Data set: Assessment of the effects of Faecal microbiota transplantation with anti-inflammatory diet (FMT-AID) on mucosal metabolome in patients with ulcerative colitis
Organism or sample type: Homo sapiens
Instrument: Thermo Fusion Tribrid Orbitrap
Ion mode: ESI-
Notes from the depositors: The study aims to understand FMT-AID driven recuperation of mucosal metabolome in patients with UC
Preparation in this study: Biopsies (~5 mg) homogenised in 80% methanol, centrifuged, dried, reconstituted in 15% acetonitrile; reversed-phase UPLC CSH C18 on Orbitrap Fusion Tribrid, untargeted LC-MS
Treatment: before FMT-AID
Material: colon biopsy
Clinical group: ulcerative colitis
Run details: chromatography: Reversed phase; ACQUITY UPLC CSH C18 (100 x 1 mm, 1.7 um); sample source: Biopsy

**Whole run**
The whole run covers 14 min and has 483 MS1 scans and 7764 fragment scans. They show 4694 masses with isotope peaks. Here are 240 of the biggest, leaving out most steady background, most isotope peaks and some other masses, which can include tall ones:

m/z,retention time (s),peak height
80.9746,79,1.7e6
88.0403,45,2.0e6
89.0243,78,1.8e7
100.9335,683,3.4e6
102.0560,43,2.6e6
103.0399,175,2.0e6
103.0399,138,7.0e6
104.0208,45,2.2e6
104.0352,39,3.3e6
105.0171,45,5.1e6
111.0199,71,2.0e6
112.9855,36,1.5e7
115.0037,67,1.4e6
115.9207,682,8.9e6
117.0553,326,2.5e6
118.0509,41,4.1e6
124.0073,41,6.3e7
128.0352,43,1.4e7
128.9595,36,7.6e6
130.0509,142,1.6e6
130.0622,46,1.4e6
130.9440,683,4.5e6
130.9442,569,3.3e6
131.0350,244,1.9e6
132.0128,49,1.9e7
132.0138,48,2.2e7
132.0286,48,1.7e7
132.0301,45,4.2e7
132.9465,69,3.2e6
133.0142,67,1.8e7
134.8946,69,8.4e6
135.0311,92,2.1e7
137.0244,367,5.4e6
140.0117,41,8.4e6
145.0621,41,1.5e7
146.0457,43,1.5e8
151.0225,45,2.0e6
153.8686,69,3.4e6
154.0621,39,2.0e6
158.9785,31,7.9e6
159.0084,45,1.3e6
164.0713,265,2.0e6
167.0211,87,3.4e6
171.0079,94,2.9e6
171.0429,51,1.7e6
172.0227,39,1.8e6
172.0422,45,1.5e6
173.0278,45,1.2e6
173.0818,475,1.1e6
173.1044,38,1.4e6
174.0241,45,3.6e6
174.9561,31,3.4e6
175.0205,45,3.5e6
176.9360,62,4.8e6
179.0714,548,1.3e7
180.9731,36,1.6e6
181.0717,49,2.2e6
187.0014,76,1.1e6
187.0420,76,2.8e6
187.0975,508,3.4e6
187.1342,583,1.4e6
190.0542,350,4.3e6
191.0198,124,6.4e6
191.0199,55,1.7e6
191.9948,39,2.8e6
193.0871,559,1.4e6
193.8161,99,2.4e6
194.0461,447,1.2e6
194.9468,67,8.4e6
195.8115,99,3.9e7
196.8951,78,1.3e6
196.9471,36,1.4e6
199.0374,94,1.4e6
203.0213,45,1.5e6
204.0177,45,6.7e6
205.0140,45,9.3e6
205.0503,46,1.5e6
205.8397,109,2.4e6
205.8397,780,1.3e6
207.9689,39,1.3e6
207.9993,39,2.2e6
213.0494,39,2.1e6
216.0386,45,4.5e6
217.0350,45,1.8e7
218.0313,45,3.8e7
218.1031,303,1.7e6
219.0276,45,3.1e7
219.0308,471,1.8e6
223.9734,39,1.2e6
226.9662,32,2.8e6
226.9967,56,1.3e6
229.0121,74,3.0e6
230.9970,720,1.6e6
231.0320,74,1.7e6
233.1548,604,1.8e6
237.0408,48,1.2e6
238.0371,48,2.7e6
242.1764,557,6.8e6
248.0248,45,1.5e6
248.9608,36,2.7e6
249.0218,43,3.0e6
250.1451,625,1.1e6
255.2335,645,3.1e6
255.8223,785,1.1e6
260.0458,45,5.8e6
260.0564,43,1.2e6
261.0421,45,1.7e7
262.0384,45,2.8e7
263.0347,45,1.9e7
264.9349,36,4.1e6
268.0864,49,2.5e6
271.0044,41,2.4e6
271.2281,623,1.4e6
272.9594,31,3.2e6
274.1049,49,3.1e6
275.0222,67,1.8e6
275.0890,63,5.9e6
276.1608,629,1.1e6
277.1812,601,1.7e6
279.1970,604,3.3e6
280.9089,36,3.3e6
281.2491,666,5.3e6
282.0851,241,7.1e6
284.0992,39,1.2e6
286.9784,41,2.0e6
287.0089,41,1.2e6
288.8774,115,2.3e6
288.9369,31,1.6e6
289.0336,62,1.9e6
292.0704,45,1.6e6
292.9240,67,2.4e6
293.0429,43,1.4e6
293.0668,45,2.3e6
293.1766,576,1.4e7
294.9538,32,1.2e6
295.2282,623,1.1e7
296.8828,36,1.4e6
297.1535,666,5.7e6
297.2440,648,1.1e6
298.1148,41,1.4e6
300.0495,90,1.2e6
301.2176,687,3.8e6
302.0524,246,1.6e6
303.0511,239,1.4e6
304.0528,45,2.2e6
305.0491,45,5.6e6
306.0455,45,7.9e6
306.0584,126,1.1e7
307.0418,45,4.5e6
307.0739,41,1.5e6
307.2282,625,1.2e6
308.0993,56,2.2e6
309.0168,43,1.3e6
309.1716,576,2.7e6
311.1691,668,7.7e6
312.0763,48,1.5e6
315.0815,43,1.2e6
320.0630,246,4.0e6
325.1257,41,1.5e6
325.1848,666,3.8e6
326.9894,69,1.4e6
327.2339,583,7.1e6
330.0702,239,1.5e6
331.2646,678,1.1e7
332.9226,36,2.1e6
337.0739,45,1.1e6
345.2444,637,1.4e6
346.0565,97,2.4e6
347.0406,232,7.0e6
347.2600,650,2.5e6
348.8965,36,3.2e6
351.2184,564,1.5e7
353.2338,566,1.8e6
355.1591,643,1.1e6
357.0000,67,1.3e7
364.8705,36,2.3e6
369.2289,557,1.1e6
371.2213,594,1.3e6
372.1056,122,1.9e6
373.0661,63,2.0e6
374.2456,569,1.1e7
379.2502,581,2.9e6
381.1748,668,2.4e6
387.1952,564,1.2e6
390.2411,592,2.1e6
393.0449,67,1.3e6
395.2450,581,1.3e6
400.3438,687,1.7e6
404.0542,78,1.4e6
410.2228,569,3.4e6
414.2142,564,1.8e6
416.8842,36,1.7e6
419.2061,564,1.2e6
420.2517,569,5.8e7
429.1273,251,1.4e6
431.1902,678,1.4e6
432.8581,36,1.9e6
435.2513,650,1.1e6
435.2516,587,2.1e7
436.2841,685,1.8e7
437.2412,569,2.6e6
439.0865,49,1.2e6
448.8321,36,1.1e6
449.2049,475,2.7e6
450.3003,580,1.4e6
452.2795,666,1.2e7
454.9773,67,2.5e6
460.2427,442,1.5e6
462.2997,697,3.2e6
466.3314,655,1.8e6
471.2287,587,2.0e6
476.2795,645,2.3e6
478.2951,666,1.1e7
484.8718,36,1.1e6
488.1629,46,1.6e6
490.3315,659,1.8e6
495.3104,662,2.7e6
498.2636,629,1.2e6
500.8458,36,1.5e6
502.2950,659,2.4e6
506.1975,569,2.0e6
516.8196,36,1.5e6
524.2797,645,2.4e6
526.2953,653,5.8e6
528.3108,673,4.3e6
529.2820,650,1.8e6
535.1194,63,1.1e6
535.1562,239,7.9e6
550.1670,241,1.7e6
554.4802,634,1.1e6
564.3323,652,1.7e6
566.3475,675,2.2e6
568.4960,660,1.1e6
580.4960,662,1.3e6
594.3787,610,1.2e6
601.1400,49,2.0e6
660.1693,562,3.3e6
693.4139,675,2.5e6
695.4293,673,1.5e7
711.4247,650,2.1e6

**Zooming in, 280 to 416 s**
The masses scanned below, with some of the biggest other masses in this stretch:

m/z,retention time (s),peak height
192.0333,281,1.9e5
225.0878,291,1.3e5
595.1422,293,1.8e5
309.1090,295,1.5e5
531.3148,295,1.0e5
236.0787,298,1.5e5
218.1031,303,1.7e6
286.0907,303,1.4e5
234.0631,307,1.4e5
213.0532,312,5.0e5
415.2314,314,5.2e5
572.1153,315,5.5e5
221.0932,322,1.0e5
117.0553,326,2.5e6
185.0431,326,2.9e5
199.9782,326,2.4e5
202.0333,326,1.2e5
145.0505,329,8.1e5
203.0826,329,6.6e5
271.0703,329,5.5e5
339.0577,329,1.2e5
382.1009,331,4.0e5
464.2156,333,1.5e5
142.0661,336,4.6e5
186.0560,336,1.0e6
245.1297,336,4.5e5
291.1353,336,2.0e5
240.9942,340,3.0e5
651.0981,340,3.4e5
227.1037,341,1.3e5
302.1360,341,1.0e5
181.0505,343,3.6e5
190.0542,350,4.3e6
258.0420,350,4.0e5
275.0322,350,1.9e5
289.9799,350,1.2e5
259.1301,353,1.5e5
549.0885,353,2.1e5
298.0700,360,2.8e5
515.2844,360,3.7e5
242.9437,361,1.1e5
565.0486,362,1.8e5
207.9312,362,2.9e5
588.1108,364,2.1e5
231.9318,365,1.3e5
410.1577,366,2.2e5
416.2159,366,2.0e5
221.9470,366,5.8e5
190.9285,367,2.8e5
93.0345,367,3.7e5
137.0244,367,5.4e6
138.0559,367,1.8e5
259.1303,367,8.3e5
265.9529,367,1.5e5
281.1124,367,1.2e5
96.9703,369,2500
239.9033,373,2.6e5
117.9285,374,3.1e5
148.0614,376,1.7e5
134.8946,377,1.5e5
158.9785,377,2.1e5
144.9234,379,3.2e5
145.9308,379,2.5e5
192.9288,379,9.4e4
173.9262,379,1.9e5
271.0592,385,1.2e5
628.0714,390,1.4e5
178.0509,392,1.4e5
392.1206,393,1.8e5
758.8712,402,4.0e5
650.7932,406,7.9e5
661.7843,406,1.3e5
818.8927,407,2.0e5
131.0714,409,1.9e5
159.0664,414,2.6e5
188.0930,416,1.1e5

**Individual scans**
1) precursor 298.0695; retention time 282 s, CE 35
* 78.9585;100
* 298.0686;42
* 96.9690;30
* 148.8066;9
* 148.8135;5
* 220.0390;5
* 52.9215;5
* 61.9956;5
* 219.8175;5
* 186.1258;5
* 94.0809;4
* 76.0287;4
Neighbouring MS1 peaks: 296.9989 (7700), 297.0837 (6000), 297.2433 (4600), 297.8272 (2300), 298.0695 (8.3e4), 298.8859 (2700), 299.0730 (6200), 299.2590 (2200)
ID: Likely formula C9H18NO8P ([M-H]-, ion C9H17NO8P-). A better scan would help confirm this.
Annotated peaks:
- 78.9585: O3P-
- 96.9690: H2O4P-
- 298.0686: C9H17NO8P- precursor
Chance of each structure for C9H18NO8P [M-H]-:
- Phosphopantothenic acid, CC(C)(COP(=O)(O)O)C(O)C(=O)NCCC(=O)O: 41%
- CC(NC(=O)C(O)C(C)(C)COP(=O)(O)O)C(=O)O: 4%
- something else: 55%

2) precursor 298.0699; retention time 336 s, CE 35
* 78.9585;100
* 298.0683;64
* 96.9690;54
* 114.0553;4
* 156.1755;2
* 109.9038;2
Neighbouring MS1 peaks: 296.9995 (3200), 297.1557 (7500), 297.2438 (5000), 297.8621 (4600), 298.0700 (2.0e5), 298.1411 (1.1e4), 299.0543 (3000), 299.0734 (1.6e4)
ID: Ion formula C9H17NO8P-; adduct and structure open. Likely class: Carboxylic acids and derivatives.
Annotated peaks:
- 78.9585: O3P-
- 96.9690: H2O4P-
- 298.0683: C9H17NO8P- precursor

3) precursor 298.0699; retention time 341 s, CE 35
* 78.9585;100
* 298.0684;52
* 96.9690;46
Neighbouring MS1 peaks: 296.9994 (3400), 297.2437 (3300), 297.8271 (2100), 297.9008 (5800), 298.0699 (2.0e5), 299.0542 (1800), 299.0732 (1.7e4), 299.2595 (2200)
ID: Likely formula C9H18NO8P ([M-H]-, ion C9H17NO8P-).
Annotated peaks:
- 78.9585: O3P-
- 96.9690: H2O4P-
- 298.0684: C9H17NO8P- precursor
Chance of each structure for C9H18NO8P [M-H]-:
- O=C(O)C1CCCN1CC(O)C(O)COP(=O)(O)O: 38%
- Phosphopantothenic acid, CC(C)(COP(=O)(O)O)C(O)C(=O)NCCC(=O)O: 22%
- something else: 40%

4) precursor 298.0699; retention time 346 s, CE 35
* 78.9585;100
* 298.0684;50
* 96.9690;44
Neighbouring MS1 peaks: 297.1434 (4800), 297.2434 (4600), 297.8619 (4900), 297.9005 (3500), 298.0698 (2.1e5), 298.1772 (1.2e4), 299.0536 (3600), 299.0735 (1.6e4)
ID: Ion formula C9H17NO8P-; adduct and structure open.
Annotated peaks:
- 78.9585: O3P-
- 96.9690: H2O4P-
- 298.0684: C9H17NO8P- precursor

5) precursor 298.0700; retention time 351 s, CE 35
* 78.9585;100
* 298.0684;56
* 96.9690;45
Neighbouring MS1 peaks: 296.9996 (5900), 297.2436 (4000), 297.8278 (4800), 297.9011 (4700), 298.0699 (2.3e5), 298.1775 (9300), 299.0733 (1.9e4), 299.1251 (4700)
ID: Ion formula C9H17NO8P-; adduct and structure open.
Annotated peaks:
- 78.9585: O3P-
- 96.9690: H2O4P-
- 298.0684: C9H17NO8P- precursor

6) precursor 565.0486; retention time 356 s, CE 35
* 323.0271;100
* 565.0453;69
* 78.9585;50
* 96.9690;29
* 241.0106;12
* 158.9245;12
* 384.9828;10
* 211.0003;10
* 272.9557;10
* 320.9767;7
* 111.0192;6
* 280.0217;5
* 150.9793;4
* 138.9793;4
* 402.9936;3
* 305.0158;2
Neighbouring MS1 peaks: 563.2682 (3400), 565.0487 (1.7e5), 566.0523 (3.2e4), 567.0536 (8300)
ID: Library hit: Uridine diphosphate glucose; C15H24N2O17P2; [M-H]-; O=c1nc(O)ccn1C1OC(COP(=O)(O)OP(=O)(O)OC2OC(CO)C(O)C(O)C2O)C(O)C1O. Regioisomers cannot be ruled out by MS2.
Annotated peaks:
- 78.9585: O3P-
- 96.9690: H2O4P-
- 111.0192: C4H3N2O2-
- 138.9793: C2H4O5P-
- 150.9793: C3H4O5P-
- 211.0003: C5H8O7P-
- 241.0106: C6H10O8P-
- 280.0217: C8H11NO8P-
- 305.0158: C9H10N2O8P-
- 320.9767: C6H11O11P2-
- 384.9828: C9H11N2O11P2- (loss of C6H12O6)
- 402.9936: C9H13N2O12P2- (loss of C6H10O5)
- 565.0453: C15H23N2O17P2- precursor

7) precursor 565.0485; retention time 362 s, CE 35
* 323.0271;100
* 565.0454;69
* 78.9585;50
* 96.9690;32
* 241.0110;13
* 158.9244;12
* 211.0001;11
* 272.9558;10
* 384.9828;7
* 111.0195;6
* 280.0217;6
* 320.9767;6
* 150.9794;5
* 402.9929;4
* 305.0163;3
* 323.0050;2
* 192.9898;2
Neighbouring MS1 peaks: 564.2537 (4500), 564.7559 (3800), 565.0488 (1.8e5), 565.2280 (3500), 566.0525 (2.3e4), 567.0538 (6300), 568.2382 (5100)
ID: [M-H]-, C15H24N2O17P2, O=c1nc(O)ccn1C1OC(COP(=O)(O)OP(=O)(O)OC2OC(CO)C(O)C(O)C2O)C(O)C1O, Uridine diphosphate glucose [level 2] No standard was run, so an isomer is possible. (Pyrimidine nucleotides).
Annotated peaks:
- 78.9585: O3P-
- 96.9690: H2O4P-
- 111.0195: C4H3N2O2-
- 150.9794: C3H4O5P-
- 192.9898: C5H6O6P-
- 211.0001: C5H8O7P-
- 241.0110: C6H10O8P-
- 280.0217: C8H11NO8P-
- 305.0163: C9H10N2O8P-
- 320.9767: C6H11O11P2-
- 384.9828: C9H11N2O11P2- (loss of C6H12O6)
- 402.9929: C9H13N2O12P2- (loss of C6H10O5)
- 565.0454: C15H23N2O17P2- precursor

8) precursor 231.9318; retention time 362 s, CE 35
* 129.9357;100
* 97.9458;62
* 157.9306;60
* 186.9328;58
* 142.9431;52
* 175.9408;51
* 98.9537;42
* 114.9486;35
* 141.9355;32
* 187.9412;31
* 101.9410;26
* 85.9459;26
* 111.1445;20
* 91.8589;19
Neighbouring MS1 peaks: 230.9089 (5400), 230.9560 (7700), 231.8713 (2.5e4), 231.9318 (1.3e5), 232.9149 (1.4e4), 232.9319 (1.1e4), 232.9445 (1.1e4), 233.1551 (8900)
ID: Reads as inorganic or metal-containing ion.

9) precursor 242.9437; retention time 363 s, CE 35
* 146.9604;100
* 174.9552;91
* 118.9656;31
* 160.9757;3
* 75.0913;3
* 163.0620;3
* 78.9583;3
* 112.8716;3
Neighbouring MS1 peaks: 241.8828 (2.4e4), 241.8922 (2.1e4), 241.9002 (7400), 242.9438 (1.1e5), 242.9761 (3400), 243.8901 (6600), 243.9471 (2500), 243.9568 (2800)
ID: Reads as inorganic or metal-containing ion. A better scan would help confirm this.

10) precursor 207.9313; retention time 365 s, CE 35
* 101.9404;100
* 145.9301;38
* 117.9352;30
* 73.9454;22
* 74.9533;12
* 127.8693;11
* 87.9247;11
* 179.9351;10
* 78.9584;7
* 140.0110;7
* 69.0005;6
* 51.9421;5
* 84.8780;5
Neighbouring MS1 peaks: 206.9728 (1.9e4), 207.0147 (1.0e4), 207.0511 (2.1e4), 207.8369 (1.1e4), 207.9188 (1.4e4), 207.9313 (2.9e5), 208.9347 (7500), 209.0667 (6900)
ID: Reads as inorganic or metal-containing ion.

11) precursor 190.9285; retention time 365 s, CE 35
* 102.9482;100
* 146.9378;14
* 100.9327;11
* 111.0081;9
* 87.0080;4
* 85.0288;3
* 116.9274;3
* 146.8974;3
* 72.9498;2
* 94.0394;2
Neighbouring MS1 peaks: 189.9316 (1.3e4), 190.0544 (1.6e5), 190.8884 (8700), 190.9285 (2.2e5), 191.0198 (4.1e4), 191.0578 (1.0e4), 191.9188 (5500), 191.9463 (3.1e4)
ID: Reads as inorganic or metal-containing ion.

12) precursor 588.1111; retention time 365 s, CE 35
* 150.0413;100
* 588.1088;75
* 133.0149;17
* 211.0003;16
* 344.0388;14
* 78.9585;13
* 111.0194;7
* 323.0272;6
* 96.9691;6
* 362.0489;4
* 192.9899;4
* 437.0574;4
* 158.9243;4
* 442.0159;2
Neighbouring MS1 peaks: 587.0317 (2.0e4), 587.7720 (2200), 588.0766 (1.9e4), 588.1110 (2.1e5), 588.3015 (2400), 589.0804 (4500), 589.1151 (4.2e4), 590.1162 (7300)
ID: Likely formula C19H24N7O13P ([M-H]-, ion C19H23N7O13P-). Likely class: Purine nucleotides.
Annotated peaks:
- 78.9585: O3P-
- 96.9691: H2O4P-
- 111.0194: C4H3N2O2-
- 150.0413: C5H4N5O-
- 211.0003: C5H8O7P-
- 588.1088: C19H23N7O13P- precursor

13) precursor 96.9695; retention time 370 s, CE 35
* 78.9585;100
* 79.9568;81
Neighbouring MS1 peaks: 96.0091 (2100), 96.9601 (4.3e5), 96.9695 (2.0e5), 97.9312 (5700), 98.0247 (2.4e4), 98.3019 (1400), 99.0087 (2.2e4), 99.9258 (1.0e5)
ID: Ion formula H2O4P-; adduct and structure open. May be an in-source fragment. The spectrum may be mixed.
Annotated peaks:
- 78.9585: O3P- (loss of H2O)

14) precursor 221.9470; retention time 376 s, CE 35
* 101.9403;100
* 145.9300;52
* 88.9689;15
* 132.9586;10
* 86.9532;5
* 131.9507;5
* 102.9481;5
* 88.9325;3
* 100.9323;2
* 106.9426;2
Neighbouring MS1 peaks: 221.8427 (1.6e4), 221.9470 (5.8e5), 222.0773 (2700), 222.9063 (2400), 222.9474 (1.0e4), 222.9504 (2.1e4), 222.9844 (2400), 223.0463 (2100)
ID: Reads as inorganic or metal-containing ion.

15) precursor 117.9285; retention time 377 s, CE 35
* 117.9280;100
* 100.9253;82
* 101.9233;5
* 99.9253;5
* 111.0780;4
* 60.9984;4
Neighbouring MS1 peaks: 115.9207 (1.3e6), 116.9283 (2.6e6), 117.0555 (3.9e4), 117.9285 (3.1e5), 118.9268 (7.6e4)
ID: Reads as inorganic or metal-containing ion. A better scan would help confirm this.

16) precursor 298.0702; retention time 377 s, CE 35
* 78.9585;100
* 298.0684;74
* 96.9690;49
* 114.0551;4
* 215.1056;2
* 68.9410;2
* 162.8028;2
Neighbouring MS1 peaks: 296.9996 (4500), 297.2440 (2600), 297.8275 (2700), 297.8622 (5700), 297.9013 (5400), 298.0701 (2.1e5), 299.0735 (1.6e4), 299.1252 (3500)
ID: Tentatively O=C(O)C1CCCN1CC(O)C(O)COP(=O)(O)O (C9H18NO8P, [M-H]-). Likely class: Carboxylic acids and derivatives.
Annotated peaks:
- 78.9585: O3P-
- 96.9690: H2O4P-
- 298.0684: C9H17NO8P- precursor
Chance of each structure for C9H18NO8P [M-H]-:
- O=C(O)C1CCCN1CC(O)C(O)COP(=O)(O)O: 60%
- Phosphopantothenic acid, CC(C)(COP(=O)(O)O)C(O)C(=O)NCCC(=O)O: 3%
- something else: 37%

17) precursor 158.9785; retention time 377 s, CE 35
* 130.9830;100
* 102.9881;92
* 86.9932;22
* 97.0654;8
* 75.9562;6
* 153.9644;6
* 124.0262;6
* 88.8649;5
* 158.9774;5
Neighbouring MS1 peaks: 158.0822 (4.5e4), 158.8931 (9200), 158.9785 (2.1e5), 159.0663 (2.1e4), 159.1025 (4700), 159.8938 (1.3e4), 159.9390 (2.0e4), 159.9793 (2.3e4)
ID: Probably not a sample metabolite as such: magnesium adduct ion, MgC3H3O6-.

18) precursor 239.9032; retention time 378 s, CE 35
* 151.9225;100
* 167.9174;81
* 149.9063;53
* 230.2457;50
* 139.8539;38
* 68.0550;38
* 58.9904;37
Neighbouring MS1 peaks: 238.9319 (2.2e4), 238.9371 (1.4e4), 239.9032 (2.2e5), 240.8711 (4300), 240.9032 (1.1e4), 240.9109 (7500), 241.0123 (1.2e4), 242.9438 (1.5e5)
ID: Probably not a sample metabolite as such: iron adduct ion, FeC3H4O7S-.

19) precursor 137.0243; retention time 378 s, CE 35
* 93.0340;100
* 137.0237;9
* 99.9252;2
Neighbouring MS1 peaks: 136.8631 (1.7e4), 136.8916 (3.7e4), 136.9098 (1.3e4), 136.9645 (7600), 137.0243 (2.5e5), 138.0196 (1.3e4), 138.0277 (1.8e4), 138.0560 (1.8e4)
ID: Likely formula C7H6O3 ([M-H]-, ion C7H5O3-). Likely class: Benzene and substituted derivatives.
Annotated peaks:
- 93.0340: C6H5O- (loss of CO2)
- 137.0237: C7H5O3- precursor

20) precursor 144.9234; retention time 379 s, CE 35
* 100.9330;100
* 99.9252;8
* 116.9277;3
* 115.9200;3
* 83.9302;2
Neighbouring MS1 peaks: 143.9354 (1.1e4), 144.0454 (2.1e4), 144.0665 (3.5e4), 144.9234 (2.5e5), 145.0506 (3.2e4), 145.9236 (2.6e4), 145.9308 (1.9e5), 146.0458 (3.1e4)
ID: Reads as inorganic or metal-containing ion.

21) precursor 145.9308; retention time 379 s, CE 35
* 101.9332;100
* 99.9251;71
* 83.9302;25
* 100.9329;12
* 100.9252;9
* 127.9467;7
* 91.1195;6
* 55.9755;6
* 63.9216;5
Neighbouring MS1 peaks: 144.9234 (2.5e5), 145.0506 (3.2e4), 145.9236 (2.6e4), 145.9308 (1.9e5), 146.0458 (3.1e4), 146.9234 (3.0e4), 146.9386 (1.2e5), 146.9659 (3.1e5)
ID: Reads as inorganic or metal-containing ion.

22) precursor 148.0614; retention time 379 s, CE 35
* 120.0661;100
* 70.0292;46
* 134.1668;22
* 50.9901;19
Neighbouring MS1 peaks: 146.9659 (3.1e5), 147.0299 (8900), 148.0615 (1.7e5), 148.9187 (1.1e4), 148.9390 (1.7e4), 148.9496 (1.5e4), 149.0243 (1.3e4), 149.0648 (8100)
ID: Tentative composition C5H10NO4-.
Annotated peaks:
- 70.0292: C3H4NO- (loss of C2H6O3)
- 120.0661: C4H10NO3- (loss of CO)

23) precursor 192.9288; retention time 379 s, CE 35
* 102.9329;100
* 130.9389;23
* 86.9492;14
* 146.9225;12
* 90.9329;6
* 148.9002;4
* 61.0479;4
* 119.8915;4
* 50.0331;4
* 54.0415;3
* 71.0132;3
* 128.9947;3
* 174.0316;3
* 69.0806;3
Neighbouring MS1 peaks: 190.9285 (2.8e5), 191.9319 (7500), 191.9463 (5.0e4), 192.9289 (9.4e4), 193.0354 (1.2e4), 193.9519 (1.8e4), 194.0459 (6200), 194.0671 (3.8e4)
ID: Reads as inorganic or metal-containing ion.

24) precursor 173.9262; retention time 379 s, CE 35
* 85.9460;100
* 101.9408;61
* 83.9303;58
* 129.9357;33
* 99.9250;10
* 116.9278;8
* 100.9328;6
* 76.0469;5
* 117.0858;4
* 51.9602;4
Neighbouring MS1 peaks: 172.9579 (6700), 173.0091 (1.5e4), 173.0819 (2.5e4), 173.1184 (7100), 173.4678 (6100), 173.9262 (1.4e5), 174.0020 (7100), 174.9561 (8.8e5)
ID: Reads as inorganic or metal-containing ion.

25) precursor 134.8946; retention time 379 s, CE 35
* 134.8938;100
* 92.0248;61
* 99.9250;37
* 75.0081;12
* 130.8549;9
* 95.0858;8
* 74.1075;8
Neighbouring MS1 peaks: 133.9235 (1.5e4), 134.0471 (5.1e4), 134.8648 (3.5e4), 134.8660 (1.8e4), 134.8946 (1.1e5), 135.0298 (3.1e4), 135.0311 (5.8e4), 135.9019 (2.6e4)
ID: Reads as inorganic or metal-containing ion. A better scan would help confirm this. The spectrum may be mixed.

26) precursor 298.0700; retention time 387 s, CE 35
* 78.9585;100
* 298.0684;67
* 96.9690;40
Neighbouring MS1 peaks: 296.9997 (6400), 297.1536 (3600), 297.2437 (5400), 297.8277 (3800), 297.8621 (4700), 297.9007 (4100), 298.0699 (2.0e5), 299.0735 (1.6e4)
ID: Ion formula C9H17NO8P-; adduct and structure open.
Annotated peaks:
- 78.9585: O3P-
- 96.9690: H2O4P-
- 298.0684: C9H17NO8P- precursor

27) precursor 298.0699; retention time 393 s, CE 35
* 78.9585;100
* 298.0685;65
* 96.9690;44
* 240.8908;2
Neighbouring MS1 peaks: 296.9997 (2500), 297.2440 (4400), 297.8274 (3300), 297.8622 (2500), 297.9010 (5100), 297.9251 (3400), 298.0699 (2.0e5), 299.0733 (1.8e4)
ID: Likely formula C9H18NO8P ([M-H]-, ion C9H17NO8P-).
Annotated peaks:
- 78.9585: O3P-
- 96.9690: H2O4P-
- 298.0685: C9H17NO8P- precursor

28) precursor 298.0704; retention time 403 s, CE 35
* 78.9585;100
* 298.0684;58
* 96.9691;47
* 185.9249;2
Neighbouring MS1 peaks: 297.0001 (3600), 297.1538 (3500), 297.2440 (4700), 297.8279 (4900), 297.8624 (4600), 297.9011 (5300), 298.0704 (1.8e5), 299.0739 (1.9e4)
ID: Likely formula C9H18NO8P ([M-H]-, ion C9H17NO8P-).
Annotated peaks:
- 78.9585: O3P-
- 96.9691: H2O4P-
- 298.0684: C9H17NO8P- precursor
Chance of each structure for C9H18NO8P [M-H]-:
- Phosphopantothenic acid, CC(C)(COP(=O)(O)O)C(O)C(=O)NCCC(=O)O: 39%
- CC(=O)NC1C(O)CC(COP(=O)(O)O)C(O)C1O: 10%
- something else: 51%

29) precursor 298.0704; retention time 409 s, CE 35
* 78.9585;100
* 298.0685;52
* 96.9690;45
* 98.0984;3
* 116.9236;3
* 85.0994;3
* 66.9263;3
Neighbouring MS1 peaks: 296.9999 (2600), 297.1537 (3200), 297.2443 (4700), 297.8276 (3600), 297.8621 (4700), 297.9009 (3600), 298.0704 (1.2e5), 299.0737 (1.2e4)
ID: Likely formula C9H18NO8P ([M-H]-, ion C9H17NO8P-).
Annotated peaks:
- 78.9585: O3P-
- 96.9690: H2O4P-
- 298.0685: C9H17NO8P- precursor
Chance of each structure for C9H18NO8P [M-H]-:
- Phosphopantothenic acid, CC(C)(COP(=O)(O)O)C(O)C(=O)NCCC(=O)O: 9%
- CC(=O)NC1C(O)CC(COP(=O)(O)O)C(O)C1O: 5%
- something else: 86%

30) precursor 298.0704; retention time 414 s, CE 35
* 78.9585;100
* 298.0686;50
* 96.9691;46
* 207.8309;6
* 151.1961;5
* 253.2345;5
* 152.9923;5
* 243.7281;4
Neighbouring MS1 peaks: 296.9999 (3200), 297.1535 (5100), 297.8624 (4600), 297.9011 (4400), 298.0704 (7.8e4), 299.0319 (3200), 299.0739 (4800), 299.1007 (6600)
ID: Likely formula C9H18NO8P ([M-H]-, ion C9H17NO8P-).
Annotated peaks:
- 78.9585: O3P-
- 96.9691: H2O4P-
- 298.0686: C9H17NO8P- precursor
Chance of each structure for C9H18NO8P [M-H]-:
- O=C(O)C1CCCN1CC(O)C(O)COP(=O)(O)O: 38%
- Phosphopantothenic acid, CC(C)(COP(=O)(O)O)C(O)C(=O)NCCC(=O)O: 22%
- something else: 40%

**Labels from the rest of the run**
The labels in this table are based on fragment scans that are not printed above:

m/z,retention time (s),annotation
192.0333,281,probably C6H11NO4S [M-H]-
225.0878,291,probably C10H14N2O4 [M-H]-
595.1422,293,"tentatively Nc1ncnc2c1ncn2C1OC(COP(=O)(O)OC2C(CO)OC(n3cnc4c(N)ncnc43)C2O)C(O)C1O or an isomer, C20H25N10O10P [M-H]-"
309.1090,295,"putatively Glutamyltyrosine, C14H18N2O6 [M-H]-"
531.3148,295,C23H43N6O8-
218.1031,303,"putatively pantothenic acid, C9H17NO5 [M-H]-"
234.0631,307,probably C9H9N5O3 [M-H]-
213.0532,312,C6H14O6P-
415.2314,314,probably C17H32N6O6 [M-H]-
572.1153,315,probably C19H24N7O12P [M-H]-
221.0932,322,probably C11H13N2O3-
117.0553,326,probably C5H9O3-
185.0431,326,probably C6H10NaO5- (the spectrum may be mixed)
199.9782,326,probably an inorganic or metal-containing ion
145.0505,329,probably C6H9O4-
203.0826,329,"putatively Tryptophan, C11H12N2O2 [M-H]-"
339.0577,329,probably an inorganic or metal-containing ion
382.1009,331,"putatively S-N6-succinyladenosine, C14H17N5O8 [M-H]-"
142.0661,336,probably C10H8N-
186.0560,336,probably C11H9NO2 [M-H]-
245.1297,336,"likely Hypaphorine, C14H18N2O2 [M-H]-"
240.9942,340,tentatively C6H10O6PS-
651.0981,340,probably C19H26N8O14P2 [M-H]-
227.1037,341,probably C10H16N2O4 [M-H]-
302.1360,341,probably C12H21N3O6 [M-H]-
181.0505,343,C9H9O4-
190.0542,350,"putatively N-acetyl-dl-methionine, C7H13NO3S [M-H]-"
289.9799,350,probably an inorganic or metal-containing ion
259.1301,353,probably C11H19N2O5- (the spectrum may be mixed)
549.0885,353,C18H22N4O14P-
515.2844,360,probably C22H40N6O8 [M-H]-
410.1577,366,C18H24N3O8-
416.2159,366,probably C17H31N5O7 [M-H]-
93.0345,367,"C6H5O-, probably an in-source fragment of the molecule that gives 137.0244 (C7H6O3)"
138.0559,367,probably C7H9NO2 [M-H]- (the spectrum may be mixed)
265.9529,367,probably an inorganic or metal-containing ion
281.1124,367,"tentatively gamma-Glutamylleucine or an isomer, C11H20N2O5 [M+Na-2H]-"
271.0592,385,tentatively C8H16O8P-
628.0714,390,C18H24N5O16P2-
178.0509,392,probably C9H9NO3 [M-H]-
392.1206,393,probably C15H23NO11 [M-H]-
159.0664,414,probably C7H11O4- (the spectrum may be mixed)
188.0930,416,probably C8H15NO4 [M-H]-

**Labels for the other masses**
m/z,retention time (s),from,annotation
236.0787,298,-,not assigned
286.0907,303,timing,probably [M-H+HCOONa]- of the molecule that gives 218.1031 (putatively pantothenic acid)
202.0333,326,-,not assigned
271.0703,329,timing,probably [M-H+HCOONa]- of the molecule that gives 203.0826 (putatively Tryptophan)
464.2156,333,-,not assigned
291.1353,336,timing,probably [M+HCOO]- of the molecule that gives 245.1297 (likely Hypaphorine)
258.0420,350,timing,probably [M-H+HCOONa]- of the molecule that gives 190.0542 (putatively N-acetyl-dl-methionine)
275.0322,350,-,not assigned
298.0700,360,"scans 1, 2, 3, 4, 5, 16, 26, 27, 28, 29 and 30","tentatively O=C(O)C1CCCN1CC(O)C(O)COP(=O)(O)O, C9H18NO8P [M-H]-"
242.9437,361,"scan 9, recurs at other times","probably an inorganic or metal-containing ion (perhaps background, or a peak's tail)"
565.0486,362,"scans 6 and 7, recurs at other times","putatively Uridine diphosphate glucose or an isomer, C15H24N2O17P2 [M-H]- (perhaps background, or a peak's tail)"
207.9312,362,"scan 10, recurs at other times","probably an inorganic or metal-containing ion (perhaps background, or a peak's tail)"
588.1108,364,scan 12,probably C19H24N7O13P [M-H]-
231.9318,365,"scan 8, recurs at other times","probably an inorganic or metal-containing ion (perhaps background, or a peak's tail)"
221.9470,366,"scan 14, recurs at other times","probably an inorganic or metal-containing ion (perhaps background, or a peak's tail)"
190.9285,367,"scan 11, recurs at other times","probably an inorganic or metal-containing ion (perhaps background, or a peak's tail)"
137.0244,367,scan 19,probably C7H6O3 [M-H]-
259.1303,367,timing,probably [M-H]- of the molecule that gives 281.1124 (tentatively gamma-Glutamylleucine or an isomer)
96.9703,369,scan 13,probably H2O4P- (the spectrum may be mixed)
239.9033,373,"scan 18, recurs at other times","probably an iron adduct ion (perhaps background, or a peak's tail)"
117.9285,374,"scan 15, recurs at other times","probably an inorganic or metal-containing ion (perhaps background, or a peak's tail)"
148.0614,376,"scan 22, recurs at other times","tentatively C5H10NO4- (perhaps background, or a peak's tail)"
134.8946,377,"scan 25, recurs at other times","probably an inorganic or metal-containing ion (perhaps background, or a peak's tail)"
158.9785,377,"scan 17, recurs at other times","probably a magnesium adduct ion (perhaps background, or a peak's tail)"
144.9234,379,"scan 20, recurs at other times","probably an inorganic or metal-containing ion (perhaps background, or a peak's tail)"
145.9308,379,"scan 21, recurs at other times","probably an inorganic or metal-containing ion (perhaps background, or a peak's tail)"
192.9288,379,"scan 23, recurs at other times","probably an inorganic or metal-containing ion (perhaps background, or a peak's tail)"
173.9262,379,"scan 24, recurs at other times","probably an inorganic or metal-containing ion (perhaps background, or a peak's tail)"
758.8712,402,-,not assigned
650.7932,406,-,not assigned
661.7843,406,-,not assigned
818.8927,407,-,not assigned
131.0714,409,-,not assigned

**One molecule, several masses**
- At 303 s, 2 masses probably come from one molecule, putatively pantothenic acid (C9H17NO5): 218.1031 [M-H]- and 286.0907 [M-H+HCOONa]-.
- At 329 s, 2 masses probably come from one molecule, putatively Tryptophan (C11H12N2O2): 203.0826 [M-H]- and 271.0703 [M-H+HCOONa]-.
- At 336 s, 2 masses probably come from one molecule, likely Hypaphorine (C14H18N2O2): 245.1297 [M-H]- and 291.1353 [M+HCOO]-.
- At 350 s, 2 masses probably come from one molecule, putatively N-acetyl-dl-methionine (C7H13NO3S): 190.0542 [M-H]- and 258.0420 [M-H+HCOONa]-.
- At 367 s, 2 masses probably come from one molecule, tentatively gamma-Glutamylleucine or an isomer (C11H20N2O5): 281.1124 [M+Na-2H]- and 259.1303 [M-H]-.
- At 367 s, 2 masses probably come from one molecule, C7H6O3: 137.0244 [M-H]- and 93.0345 fragment.